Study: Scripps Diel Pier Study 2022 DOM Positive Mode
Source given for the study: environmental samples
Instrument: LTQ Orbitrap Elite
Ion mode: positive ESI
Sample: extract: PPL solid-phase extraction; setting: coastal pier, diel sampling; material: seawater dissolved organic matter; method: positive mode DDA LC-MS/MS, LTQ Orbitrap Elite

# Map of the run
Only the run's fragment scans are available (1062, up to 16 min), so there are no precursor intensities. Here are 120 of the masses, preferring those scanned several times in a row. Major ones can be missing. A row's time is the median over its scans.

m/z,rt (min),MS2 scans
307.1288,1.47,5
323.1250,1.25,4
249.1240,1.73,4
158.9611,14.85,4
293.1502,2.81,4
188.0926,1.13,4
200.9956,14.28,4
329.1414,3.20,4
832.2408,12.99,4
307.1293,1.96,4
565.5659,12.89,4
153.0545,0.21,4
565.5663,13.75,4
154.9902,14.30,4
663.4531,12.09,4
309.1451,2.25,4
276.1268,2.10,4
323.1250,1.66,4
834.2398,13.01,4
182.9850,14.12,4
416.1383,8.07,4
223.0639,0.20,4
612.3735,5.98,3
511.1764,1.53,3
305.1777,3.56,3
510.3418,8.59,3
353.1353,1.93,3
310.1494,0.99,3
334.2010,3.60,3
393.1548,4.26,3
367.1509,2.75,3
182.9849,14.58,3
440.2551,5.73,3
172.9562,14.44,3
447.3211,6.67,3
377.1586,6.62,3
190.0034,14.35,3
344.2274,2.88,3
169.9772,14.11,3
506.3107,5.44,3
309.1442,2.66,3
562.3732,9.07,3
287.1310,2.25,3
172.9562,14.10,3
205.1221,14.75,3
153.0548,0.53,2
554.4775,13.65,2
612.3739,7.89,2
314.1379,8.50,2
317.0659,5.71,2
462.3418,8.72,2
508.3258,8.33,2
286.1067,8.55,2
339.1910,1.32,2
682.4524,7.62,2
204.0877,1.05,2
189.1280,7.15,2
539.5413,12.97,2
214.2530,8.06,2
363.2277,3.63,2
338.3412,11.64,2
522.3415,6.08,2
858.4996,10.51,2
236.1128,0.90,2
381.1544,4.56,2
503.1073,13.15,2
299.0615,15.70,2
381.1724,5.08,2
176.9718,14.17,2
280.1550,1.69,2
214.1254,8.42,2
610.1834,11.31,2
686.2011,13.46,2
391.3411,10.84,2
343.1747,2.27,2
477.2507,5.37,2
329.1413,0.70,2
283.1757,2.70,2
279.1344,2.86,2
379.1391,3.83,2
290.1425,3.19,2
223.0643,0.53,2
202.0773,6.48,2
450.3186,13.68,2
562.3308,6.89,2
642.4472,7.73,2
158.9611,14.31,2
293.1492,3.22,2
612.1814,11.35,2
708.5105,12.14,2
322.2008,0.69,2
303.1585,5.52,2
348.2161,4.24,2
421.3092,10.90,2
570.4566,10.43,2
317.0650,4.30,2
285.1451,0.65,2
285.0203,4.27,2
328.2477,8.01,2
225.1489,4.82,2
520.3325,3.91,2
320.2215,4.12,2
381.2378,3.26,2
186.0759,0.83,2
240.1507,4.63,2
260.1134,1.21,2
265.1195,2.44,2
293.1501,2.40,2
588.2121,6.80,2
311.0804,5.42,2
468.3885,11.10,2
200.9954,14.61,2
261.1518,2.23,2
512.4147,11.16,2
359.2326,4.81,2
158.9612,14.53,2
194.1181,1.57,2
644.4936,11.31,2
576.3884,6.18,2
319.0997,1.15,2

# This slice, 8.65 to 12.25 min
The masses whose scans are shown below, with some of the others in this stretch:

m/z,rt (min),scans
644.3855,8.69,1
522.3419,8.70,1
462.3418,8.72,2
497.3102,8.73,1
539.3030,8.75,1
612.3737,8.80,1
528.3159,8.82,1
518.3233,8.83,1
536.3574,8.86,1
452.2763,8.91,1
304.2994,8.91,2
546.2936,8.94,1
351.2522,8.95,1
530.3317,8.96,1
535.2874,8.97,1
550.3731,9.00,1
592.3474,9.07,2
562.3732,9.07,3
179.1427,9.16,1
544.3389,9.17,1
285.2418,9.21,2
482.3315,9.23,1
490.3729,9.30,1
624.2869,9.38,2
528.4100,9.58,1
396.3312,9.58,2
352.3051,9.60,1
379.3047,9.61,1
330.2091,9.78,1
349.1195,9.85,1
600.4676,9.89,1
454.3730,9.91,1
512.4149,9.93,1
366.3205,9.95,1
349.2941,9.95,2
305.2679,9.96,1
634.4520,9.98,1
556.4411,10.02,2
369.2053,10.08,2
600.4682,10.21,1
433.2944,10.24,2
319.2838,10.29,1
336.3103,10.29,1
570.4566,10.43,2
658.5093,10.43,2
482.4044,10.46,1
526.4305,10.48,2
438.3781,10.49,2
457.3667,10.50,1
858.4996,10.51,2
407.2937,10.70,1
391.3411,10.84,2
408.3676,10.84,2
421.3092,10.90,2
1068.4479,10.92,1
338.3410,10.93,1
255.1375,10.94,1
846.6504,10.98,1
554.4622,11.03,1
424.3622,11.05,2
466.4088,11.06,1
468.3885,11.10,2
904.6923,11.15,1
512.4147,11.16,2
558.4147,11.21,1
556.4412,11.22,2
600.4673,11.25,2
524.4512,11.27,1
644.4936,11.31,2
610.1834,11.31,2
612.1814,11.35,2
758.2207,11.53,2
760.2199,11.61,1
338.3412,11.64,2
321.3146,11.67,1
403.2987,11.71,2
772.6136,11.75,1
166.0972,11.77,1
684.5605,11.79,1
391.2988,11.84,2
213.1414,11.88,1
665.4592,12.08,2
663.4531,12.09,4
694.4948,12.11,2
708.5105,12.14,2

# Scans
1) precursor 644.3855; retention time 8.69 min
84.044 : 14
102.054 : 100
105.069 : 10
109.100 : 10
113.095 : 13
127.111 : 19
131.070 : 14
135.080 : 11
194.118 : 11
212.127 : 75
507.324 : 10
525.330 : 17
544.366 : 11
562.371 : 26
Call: Fragments with one fitting formula: 135.080 C9H11O+, 131.070 C6H11O3+, 127.111 C8H15O+, 113.095 C7H13O+, 109.100 C8H13+, 105.069 C8H9+, 102.054 C4H8NO2+, 84.044 C4H6NO+. No confident formula. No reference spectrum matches.

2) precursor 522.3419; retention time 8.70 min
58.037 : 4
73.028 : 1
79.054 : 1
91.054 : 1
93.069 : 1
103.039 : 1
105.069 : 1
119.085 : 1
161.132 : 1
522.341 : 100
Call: Fragments with one fitting formula: 161.132 C12H17+, 119.085 C9H11+, 105.069 C8H9+, 103.039 C4H7O3+, 93.069 C7H9+, 91.054 C7H7+, 79.054 C6H7+, 73.028 C3H5O2+. Often a marker: 91.054 (benzyl or tropylium); isomers are possible. No confident formula. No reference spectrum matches.

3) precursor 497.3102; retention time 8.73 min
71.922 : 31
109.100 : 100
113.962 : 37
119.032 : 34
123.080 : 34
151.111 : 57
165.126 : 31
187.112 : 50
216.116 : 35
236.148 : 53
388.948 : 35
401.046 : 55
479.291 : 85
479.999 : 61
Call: Tentative composition C27H45O8+. This scan alone may not settle the call.

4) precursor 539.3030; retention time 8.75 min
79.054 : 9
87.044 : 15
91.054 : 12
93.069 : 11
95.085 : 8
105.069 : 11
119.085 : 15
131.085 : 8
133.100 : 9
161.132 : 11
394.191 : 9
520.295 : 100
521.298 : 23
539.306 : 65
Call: Fragments with one fitting formula: 161.132 C12H17+, 133.100 C10H13+, 131.085 C10H11+, 119.085 C9H11+, 105.069 C8H9+, 95.085 C7H11+, 93.069 C7H9+, 91.054 C7H7+, 87.044 C4H7O2+, 79.054 C6H7+. No confident formula. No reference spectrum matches.

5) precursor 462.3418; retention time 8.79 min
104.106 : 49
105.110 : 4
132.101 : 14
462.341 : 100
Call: [M+H]+ of C24H47NO7; a weak lead is LDGCC 14:0, CCCCCCCCCCCCCC(=O)OCC(O)COC(OCC[N+](C)(C)C)C(=O)[O-] or something close to it.
Peak assignments: m/z 462.341 C24H48NO7+ (precursor) | m/z 132.101 C6H14NO2+ | m/z 104.106 C5H14NO+

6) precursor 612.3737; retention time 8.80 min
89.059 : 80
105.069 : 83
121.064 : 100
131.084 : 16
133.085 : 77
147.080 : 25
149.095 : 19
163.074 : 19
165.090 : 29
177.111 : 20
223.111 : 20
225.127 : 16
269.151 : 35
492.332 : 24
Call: C32H54NO10+; most likely C32H50O10 as [M+NH4]+. No structure assigned.
Peak assignments: m/z 269.151 C18H21O2+ | m/z 225.127 C16H17O+ | m/z 223.111 C16H15O+ | m/z 177.111 C8H17O4+ | m/z 165.090 C10H13O2+ | m/z 163.074 C10H11O2+ | m/z 149.095 C10H13O+ | m/z 147.080 C10H11O+ | m/z 133.085 C6H13O3+ | m/z 131.084 C10H11+ | m/z 121.064 C8H9O+ | m/z 105.069 C8H9+ | m/z 89.059 C4H9O2+
Chance of each structure for C32H50O10 [M+NH4]+: CC(c1ccccc1)c1ccc(OCCOCCOCCOCCOCCOCCOCCOCCOCCO)cc1 (in silico) (0.09) | OCCOCCOCCOCCOCCOCCOCCOCCOCCOc1ccccc1CCc1ccccc1 (in silico) (0.03) | other (0.88)

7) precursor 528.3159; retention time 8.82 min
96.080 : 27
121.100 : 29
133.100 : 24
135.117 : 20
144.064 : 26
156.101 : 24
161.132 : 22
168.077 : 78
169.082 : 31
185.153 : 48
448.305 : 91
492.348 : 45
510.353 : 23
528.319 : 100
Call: Fragments with one fitting formula: 161.132 C12H17+, 156.101 C8H14NO2+, 144.064 C6H10NO3+, 135.117 C10H15+, 133.100 C10H13+, 121.100 C9H13+, 96.080 C6H10N+. No confident formula. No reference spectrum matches.

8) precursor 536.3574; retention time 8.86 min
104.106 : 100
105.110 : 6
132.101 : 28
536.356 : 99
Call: Ranked ion formulas (unconfirmed): C30H50NO7+ 0.69. The first would be C30H49NO7 as [M+H]+. Under C30H50NO7+: peaks explained: 132.101 C6H14NO2+, 104.106 C5H14NO+. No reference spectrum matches.

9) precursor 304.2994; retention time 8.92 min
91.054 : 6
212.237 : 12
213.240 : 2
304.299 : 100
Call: [M]+ of C21H38N: Benzododecinium, CCCCCCCCCCCC[N+](C)(C)Cc1ccccc1, or an isomer much like it. Likely class: Benzene and substituted derivatives.
Peak assignments: m/z 304.299 C21H38N+ (precursor) | m/z 212.237 C14H30N+ (C7H8 lost) | m/z 91.054 C7H7+

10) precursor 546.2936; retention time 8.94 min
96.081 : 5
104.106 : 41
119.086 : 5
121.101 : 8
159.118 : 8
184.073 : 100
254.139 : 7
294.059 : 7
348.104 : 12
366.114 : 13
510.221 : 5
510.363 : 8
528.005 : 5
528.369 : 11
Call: Fragments with one fitting formula: 104.106 C5H14NO+, 96.081 C6H10N+. Often a marker: 104.106 (choline); isomers are possible. No confident formula. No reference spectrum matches.

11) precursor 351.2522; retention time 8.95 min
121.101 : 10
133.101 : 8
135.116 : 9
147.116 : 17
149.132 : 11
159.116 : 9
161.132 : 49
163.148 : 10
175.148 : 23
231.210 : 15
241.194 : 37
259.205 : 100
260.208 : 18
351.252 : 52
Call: Probably MG 18:4, C21H34O4, as [M+H]+.
Peak assignments: m/z 351.252 C21H35O4+ (precursor) | m/z 259.205 C18H27O+ (C3H8O3 lost) | m/z 241.194 C18H25+ | m/z 231.210 C17H27+ | m/z 175.148 C13H19+ | m/z 163.148 C12H19+ | m/z 161.132 C12H17+ | m/z 159.116 C12H15+ | m/z 149.132 C11H17+ | m/z 147.116 C11H15+ | m/z 135.116 C10H15+ | m/z 133.101 C10H13+ | m/z 121.101 C9H13+

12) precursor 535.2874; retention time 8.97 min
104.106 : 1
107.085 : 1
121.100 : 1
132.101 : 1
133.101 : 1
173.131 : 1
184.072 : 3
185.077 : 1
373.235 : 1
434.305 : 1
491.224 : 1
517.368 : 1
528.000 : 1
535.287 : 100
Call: Fragments with one fitting formula: 133.101 C10H13+, 132.101 C6H14NO2+, 121.100 C9H13+, 107.085 C8H11+, 104.106 C5H14NO+. Often a marker: 104.106 (choline); isomers are possible. No confident formula. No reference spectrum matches.

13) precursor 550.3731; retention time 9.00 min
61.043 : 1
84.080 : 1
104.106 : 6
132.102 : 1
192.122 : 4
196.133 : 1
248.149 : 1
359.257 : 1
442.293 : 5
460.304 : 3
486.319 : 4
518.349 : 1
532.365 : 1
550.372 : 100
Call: Tentative composition C31H52NO7+.
Peak assignments: m/z 550.372 C31H52NO7+ (precursor) | m/z 486.319 C29H44NO5+ | m/z 460.304 C27H42NO5+ (C4H10O2 lost) | m/z 359.257 C23H35O3+ | m/z 192.122 C8H18NO4+ | m/z 132.102 C6H14NO2+ | m/z 104.106 C5H14NO+ | m/z 84.080 C5H10N+

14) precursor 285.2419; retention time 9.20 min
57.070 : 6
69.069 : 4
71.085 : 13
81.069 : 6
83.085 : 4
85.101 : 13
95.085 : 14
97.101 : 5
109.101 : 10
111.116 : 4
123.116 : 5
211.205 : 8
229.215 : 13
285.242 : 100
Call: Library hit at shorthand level: MG 14:0 | C17H34O4 | [M+H-H2O]+. Branching and the place of the chain on the backbone are not determined. Class: monoacylglycerol.
Peak assignments: m/z 285.242 C17H33O3+ (precursor) | m/z 229.215 C14H29O2+ (C3H4O lost) | m/z 211.205 C14H27O+ (C3H6O2 lost) | m/z 123.116 C9H15+ | m/z 111.116 C8H15+ | m/z 109.101 C8H13+ | m/z 97.101 C7H13+ | m/z 95.085 C7H11+ | m/z 85.101 C6H13+ | m/z 83.085 C6H11+ | m/z 81.069 C6H9+ | m/z 71.085 C5H11+ | m/z 69.069 C5H9+ | m/z 57.070 C4H9+

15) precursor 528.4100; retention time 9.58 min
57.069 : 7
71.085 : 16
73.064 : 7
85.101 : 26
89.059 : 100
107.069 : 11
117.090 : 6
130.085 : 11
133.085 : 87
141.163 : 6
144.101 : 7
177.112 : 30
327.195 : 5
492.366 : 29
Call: [M+NH4]+ of C26H54O9; a weak lead is CCCCCCCCCCOCCOCCOCCOCCOCCOCCOCCOCCO or something close to it. Likely class: Organooxygen compounds.
Peak assignments: m/z 177.112 C8H17O4+ | m/z 141.163 C10H21+ | m/z 133.085 C6H13O3+ | m/z 117.090 C6H13O2+ | m/z 107.069 C4H11O3+ | m/z 89.059 C4H9O2+ | m/z 85.101 C6H13+ | m/z 73.064 C4H9O+ | m/z 71.085 C5H11+ | m/z 57.069 C4H9+

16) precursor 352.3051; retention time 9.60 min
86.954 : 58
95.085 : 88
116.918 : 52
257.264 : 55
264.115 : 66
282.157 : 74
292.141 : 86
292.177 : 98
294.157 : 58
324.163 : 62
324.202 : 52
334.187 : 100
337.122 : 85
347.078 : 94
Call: Tentative composition C18H42NO5+. This ion alone may not settle the call.

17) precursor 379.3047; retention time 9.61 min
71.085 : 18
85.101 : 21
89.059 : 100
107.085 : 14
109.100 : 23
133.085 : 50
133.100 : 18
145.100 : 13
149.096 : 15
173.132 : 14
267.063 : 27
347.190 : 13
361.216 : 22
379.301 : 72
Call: Fragments with one fitting formula: 149.096 C10H13O+, 133.085 C6H13O3+, 109.100 C8H13+, 107.085 C8H11+, 89.059 C4H9O2+, 85.101 C6H13+, 71.085 C5H11+. Often a marker: 133.085 (polyethylene glycol unit), 89.059 (polyethylene glycol unit); isomers are possible. Ranked ion formulas (unconfirmed): C20H43O6+ 0.38. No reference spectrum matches.

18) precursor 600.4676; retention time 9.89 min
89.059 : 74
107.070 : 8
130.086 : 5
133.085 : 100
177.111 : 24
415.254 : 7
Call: [M+NH4]+ of C30H62O10: Polidocanol, CCCCCCCCCCCCOCCOCCOCCOCCOCCOCCOCCOCCOCCO, or an isomer much like it. Likely class: Organooxygen compounds.
Peak assignments: m/z 177.111 C8H17O4+ | m/z 133.085 C6H13O3+ | m/z 107.070 C4H11O3+ | m/z 89.059 C4H9O2+
Chance of each structure for C30H62O10 [M+NH4]+: Polidocanol, CCCCCCCCCCCCOCCOCCOCCOCCOCCOCCOCCOCCOCCO (0.43) | other (0.57)

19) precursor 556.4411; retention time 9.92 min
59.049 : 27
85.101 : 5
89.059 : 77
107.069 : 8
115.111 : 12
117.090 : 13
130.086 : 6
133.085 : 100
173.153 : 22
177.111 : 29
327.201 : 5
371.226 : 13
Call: The ion is C28H62NO9+. Likely class: Organooxygen compounds.
Peak assignments: m/z 371.226 C16H35O9+ | m/z 177.111 C8H17O4+ | m/z 173.153 C10H21O2+ | m/z 133.085 C6H13O3+ | m/z 117.090 C6H13O2+ | m/z 115.111 C7H15O+ | m/z 107.069 C4H11O3+ | m/z 89.059 C4H9O2+ | m/z 85.101 C6H13+ | m/z 59.049 C3H7O+

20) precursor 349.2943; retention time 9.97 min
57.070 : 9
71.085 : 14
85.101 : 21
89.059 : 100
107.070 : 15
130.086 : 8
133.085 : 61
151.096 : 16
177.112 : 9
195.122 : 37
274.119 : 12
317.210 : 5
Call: C19H41O5+; most likely C19H40O5 as [M+H]+. No structure assigned.
Peak assignments: m/z 195.122 C8H19O5+ | m/z 151.096 C6H15O4+ | m/z 107.070 C4H11O3+ | m/z 85.101 C6H13+ | m/z 71.085 C5H11+ | m/z 57.070 C4H9+

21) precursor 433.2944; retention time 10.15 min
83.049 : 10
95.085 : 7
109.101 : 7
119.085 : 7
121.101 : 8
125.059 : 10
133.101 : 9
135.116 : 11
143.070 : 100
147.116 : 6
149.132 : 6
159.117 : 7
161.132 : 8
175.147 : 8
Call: The ion is C26H41O5+.
Peak assignments: m/z 175.147 C13H19+ | m/z 161.132 C12H17+ | m/z 159.117 C12H15+ | m/z 149.132 C11H17+ | m/z 147.116 C11H15+ | m/z 143.070 C7H11O3+ | m/z 135.116 C10H15+ | m/z 133.101 C10H13+ | m/z 125.059 C7H9O2+ | m/z 121.101 C9H13+ | m/z 119.085 C9H11+ | m/z 109.101 C8H13+ | m/z 95.085 C7H11+ | m/z 83.049 C5H7O+

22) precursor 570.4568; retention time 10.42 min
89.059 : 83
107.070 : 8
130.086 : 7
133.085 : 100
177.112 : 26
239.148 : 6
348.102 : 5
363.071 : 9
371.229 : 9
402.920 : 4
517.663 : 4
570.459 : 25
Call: C29H64NO9+; most likely C29H60O9 as [M+NH4]+. No structure assigned. Likely class: Organooxygen compounds.
Peak assignments: m/z 570.459 C29H64NO9+ (precursor) | m/z 239.148 C10H23O6+ | m/z 177.112 C8H17O4+ | m/z 133.085 C6H13O3+ | m/z 107.070 C4H11O3+ | m/z 89.059 C4H9O2+
Chance of each structure for C29H60O9 [M+NH4]+: CCCCCCCCCCCC(C)OCCOCCOCCOCCOCCOCCOCCOCCO (0.26) | CCCCCCCCCCCCCOCCOCCOCCOCCOCCOCCOCCOCCO (0.14) | CCCCCCCCCCC(CC)OCCOCCOCCOCCOCCOCCOCCOCCO (in silico) (0.04) | CCCCCCC(CCCCCC)OCCOCCOCCOCCOCCOCCOCCOCCO (in silico) (0.03) | other (0.53)

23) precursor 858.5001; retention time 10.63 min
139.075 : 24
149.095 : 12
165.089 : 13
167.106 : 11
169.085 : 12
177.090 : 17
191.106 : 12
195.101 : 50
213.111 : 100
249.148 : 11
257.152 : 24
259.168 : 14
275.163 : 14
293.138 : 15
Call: The ion is C47H72NO13+.
Peak assignments: m/z 293.138 C16H21O5+ | m/z 275.163 C17H23O3+ | m/z 259.168 C17H23O2+ | m/z 257.152 C17H21O2+ | m/z 249.148 C15H21O3+ | m/z 213.111 C11H17O4+ | m/z 195.101 C11H15O3+ | m/z 191.106 C12H15O2+ | m/z 177.090 C11H13O2+ | m/z 169.085 C9H13O3+ | m/z 167.106 C10H15O2+ | m/z 165.089 C10H13O2+ | m/z 149.095 C10H13O+ | m/z 139.075 C8H11O2+

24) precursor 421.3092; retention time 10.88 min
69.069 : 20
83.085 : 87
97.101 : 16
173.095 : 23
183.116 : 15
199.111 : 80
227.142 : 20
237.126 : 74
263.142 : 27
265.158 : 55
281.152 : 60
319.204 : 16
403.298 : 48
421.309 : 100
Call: The ion is C29H41O2+.
Peak assignments: m/z 421.309 C29H41O2+ (precursor) | m/z 403.298 C29H39O+ (H2O lost) | m/z 319.204 C23H27O+ | m/z 281.152 C19H21O2+ | m/z 265.158 C19H21O+ | m/z 263.142 C19H19O+ | m/z 237.126 C17H17O+ | m/z 227.142 C16H19O+ | m/z 199.111 C14H15O+ | m/z 183.116 C14H15+ | m/z 173.095 C12H13O+ | m/z 97.101 C7H13+ | m/z 83.085 C6H11+ | m/z 69.069 C5H9+

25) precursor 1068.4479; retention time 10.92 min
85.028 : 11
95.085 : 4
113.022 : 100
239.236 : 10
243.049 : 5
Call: Fragments with one fitting formula: 113.022 C5H5O3+, 85.028 C4H5O2+. No confident formula. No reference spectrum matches.

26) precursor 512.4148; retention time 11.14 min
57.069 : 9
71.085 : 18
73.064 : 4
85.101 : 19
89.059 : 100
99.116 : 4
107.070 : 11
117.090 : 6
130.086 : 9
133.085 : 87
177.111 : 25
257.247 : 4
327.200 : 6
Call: The ion is C26H58NO8+.
Peak assignments: m/z 327.200 C14H31O8+ | m/z 257.247 C16H33O2+ | m/z 177.111 C8H17O4+ | m/z 133.085 C6H13O3+ | m/z 117.090 C6H13O2+ | m/z 107.070 C4H11O3+ | m/z 99.116 C7H15+ | m/z 89.059 C4H9O2+ | m/z 85.101 C6H13+ | m/z 73.064 C4H9O+ | m/z 71.085 C5H11+ | m/z 57.069 C4H9+

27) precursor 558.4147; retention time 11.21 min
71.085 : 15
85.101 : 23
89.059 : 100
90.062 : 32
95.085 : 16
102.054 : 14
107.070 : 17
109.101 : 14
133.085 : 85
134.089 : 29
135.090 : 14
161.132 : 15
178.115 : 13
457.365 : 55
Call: Tentative composition C34H56NO5+.
Peak assignments: m/z 457.365 C30H49O3+ | m/z 161.132 C12H17+ | m/z 109.101 C8H13+ | m/z 107.070 C4H11O3+ | m/z 102.054 C4H8NO2+ | m/z 95.085 C7H11+ | m/z 85.101 C6H13+ | m/z 71.085 C5H11+

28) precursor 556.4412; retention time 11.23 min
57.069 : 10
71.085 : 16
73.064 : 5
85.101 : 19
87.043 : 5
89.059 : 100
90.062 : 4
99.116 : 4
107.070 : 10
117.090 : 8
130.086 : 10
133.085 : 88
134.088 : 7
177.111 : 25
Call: The ion is C28H62NO9+. Likely class: Organooxygen compounds.
Peak assignments: m/z 177.111 C8H17O4+ | m/z 133.085 C6H13O3+ | m/z 117.090 C6H13O2+ | m/z 107.070 C4H11O3+ | m/z 99.116 C7H15+ | m/z 89.059 C4H9O2+ | m/z 87.043 C4H7O2+ | m/z 85.101 C6H13+ | m/z 73.064 C4H9O+ | m/z 71.085 C5H11+ | m/z 57.069 C4H9+

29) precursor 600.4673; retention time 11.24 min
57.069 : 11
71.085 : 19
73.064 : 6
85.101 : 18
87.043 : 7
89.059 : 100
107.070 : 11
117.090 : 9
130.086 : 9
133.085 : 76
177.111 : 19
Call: The ion is C30H66NO10+.
Peak assignments: m/z 177.111 C8H17O4+ | m/z 133.085 C6H13O3+ | m/z 117.090 C6H13O2+ | m/z 107.070 C4H11O3+ | m/z 89.059 C4H9O2+ | m/z 87.043 C4H7O2+ | m/z 85.101 C6H13+ | m/z 73.064 C4H9O+ | m/z 71.085 C5H11+ | m/z 57.069 C4H9+

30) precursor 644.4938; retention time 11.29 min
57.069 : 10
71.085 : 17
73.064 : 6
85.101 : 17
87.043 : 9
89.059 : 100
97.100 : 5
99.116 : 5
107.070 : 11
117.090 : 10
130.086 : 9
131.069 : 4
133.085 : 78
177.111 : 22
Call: C32H70NO11+; most likely C32H66O11 as [M+NH4]+. No structure assigned.
Peak assignments: m/z 177.111 C8H17O4+ | m/z 133.085 C6H13O3+ | m/z 131.069 C6H11O3+ | m/z 117.090 C6H13O2+ | m/z 107.070 C4H11O3+ | m/z 99.116 C7H15+ | m/z 97.100 C7H13+ | m/z 89.059 C4H9O2+ | m/z 87.043 C4H7O2+ | m/z 85.101 C6H13+ | m/z 73.064 C4H9O+ | m/z 71.085 C5H11+ | m/z 57.069 C4H9+
Chance of each structure for C32H66O11 [M+NH4]+: CCCCCCCCCCCCOCCOCCOCCOCCOCCOCCOCCOCCOCCOCCO (0.53) | other (0.47)

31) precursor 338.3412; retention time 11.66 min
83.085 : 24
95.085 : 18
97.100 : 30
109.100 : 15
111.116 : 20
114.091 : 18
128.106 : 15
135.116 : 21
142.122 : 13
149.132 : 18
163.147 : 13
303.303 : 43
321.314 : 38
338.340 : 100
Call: C22H44NO+; most likely C22H43NO as [M+H]+. No structure assigned. Likely class: Fatty Acyls.
Peak assignments: m/z 338.340 C22H44NO+ (precursor) | m/z 321.314 C22H41O+ (NH3 lost) | m/z 303.303 C22H39+ (H2O + NH3 lost) | m/z 163.147 C12H19+ | m/z 149.132 C11H17+ | m/z 142.122 C8H16NO+ | m/z 135.116 C10H15+ | m/z 128.106 C7H14NO+ | m/z 114.091 C6H12NO+ | m/z 111.116 C8H15+ | m/z 109.100 C8H13+ | m/z 97.100 C7H13+ | m/z 95.085 C7H11+ | m/z 83.085 C6H11+

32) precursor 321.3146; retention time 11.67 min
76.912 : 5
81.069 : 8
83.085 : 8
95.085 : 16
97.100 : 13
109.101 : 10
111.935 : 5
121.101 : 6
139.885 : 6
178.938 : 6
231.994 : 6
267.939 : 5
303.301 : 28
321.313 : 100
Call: Elutes with scan 31, and the two masses fit one molecule, C22H43NO, as [M+H]+ there and [M+H-NH3]+ here. The ion is then C22H41O+.

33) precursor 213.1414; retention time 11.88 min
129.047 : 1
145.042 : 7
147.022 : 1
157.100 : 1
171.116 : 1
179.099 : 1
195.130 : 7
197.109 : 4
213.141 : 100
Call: Neutral losses: H2O to 195.130. No confident formula. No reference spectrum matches.

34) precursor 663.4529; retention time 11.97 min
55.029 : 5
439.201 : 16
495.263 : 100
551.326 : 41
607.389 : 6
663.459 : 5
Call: [M+H]+ of Tris(2,4-di-tert-butylphenyl)phosphate (C42H63O4P); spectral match. CC(C)(C)c1ccc(OP(=O)(Oc2ccc(C(C)(C)C)cc2C(C)(C)C)Oc2ccc(C(C)(C)C)cc2C(C)(C)C)c(C(C)(C)C)c1 No standard was run, so an isomer is possible.
Peak assignments: m/z 607.389 C38H56O4P+ (C4H8 lost) | m/z 551.326 C34H48O4P+ | m/z 495.263 C30H40O4P+ | m/z 439.201 C26H32O4P+

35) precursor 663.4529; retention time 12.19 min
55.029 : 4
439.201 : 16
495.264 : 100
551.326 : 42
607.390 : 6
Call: Neutral formula C42H63O4P ([M+H]+); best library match Tris(2,4-di-tert-butylphenyl)phosphate, SMILES CC(C)(C)c1ccc(OP(=O)(Oc2ccc(C(C)(C)C)cc2C(C)(C)C)Oc2ccc(C(C)(C)C)cc2C(C)(C)C)c(C(C)(C)C)c1. No standard was run, so an isomer is possible. Class: Organic acids and derivatives / Organic phosphoric acids and derivatives.
Peak assignments: m/z 607.390 C38H56O4P+ (C4H8 lost) | m/z 551.326 C34H48O4P+ | m/z 495.264 C30H40O4P+ | m/z 439.201 C26H32O4P+

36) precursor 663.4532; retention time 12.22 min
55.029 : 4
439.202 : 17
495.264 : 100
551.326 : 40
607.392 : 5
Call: Tris(2,4-di-tert-butylphenyl)phosphate, C42H63O4P, [M+H]+, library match (level 2). SMILES CC(C)(C)c1ccc(OP(=O)(Oc2ccc(C(C)(C)C)cc2C(C)(C)C)Oc2ccc(C(C)(C)C)cc2C(C)(C)C)c(C(C)(C)C)c1. Belongs to Organic phosphoric acids and derivatives.
Peak assignments: m/z 551.326 C34H48O4P+ | m/z 495.264 C30H40O4P+ | m/z 439.202 C26H32O4P+

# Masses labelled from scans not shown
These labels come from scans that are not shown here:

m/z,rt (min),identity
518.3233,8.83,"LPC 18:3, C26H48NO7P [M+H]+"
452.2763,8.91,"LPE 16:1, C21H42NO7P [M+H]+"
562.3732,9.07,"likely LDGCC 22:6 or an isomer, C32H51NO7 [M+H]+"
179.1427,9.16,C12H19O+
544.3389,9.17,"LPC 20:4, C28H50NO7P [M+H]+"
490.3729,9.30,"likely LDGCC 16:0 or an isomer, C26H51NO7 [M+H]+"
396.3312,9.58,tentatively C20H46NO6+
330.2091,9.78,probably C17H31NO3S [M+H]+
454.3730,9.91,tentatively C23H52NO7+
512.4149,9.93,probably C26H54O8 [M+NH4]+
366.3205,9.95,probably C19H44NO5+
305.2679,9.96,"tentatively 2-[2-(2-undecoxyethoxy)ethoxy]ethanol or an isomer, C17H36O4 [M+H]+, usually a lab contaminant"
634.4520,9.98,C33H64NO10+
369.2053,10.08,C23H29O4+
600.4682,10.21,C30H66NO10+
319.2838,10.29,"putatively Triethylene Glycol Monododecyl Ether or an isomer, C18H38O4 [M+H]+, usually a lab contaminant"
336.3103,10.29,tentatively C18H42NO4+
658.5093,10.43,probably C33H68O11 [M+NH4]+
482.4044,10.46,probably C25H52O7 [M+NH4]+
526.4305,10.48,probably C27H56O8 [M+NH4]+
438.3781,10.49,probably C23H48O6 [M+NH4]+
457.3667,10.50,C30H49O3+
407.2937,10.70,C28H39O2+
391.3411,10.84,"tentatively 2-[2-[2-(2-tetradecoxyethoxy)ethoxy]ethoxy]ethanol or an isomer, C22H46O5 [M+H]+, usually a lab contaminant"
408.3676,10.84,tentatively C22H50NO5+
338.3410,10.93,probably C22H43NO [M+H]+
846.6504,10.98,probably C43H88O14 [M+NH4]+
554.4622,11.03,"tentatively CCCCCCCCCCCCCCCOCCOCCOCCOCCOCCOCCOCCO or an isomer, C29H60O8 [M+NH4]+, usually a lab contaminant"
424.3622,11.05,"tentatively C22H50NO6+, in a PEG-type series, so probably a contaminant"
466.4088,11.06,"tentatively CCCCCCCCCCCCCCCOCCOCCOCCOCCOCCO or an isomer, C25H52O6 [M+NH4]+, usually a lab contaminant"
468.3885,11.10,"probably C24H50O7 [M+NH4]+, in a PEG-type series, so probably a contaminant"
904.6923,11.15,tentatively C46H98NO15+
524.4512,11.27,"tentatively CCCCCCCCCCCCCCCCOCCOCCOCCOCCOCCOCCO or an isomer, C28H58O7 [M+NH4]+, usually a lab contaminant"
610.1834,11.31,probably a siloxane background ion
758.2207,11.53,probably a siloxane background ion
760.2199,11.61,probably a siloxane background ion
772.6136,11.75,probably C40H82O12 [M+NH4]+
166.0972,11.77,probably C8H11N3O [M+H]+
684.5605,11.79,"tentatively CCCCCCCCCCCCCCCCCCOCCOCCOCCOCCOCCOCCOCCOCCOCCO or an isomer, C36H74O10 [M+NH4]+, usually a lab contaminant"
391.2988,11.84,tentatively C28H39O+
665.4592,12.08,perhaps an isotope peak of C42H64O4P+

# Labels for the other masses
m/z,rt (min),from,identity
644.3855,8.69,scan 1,no label
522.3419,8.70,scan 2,no label
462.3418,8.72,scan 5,"tentatively LDGCC 14:0 or an isomer, C24H47NO7 [M+H]+"
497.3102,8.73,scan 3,tentatively C27H45O8+
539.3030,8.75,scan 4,no label
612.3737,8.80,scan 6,probably C32H50O10 [M+NH4]+
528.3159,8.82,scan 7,no label
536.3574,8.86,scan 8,no label
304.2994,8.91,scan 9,"Benzododecinium or an isomer, C21H38N [M]+, usually a lab contaminant"
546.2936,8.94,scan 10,no label
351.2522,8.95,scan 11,"likely MG 18:4, C21H34O4 [M+H]+"
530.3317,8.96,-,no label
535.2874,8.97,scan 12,no label
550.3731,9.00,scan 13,tentatively C31H52NO7+
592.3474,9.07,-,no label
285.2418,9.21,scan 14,"putatively MG 14:0, C17H34O4 [M+H-H2O]+"
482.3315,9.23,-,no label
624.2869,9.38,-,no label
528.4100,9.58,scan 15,"tentatively CCCCCCCCCCOCCOCCOCCOCCOCCOCCOCCOCCO or an isomer, C26H54O9 [M+NH4]+, usually a lab contaminant"
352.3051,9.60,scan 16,tentatively C18H42NO5+
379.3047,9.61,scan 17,no label
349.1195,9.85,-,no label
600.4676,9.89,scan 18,"Polidocanol or an isomer, C30H62O10 [M+NH4]+, usually a lab contaminant"
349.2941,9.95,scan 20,probably C19H40O5 [M+H]+
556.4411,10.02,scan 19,C28H62NO9+
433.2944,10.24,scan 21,C26H41O5+
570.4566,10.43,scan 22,probably C29H60O9 [M+NH4]+
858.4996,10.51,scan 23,C47H72NO13+
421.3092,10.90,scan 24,C29H41O2+
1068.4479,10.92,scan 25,no label
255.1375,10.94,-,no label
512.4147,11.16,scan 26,"C26H58NO8+, in a PEG-type series, so probably a contaminant"
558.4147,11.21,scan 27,tentatively C34H56NO5+
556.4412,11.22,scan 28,"C28H62NO9+, in a PEG-type series, so probably a contaminant"
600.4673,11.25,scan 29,"C30H66NO10+, in a PEG-type series, so probably a contaminant"
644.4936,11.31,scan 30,"probably C32H66O11 [M+NH4]+, in a PEG-type series, so probably a contaminant"
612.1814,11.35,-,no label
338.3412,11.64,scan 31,probably C22H43NO [M+H]+
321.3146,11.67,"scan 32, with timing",probably [M+H-NH3]+ of the molecule that gives 338.3412 (C22H43NO)
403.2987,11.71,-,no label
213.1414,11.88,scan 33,no label
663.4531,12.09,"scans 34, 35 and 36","putatively Tris(2,4-di-tert-butylphenyl)phosphate, C42H63O4P [M+H]+, usually a lab contaminant"
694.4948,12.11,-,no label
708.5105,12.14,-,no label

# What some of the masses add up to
- At 11.64 min, 2 masses probably come from one molecule, C22H43NO: 338.3412 [M+H]+ and 321.3146 [M+H-NH3]+.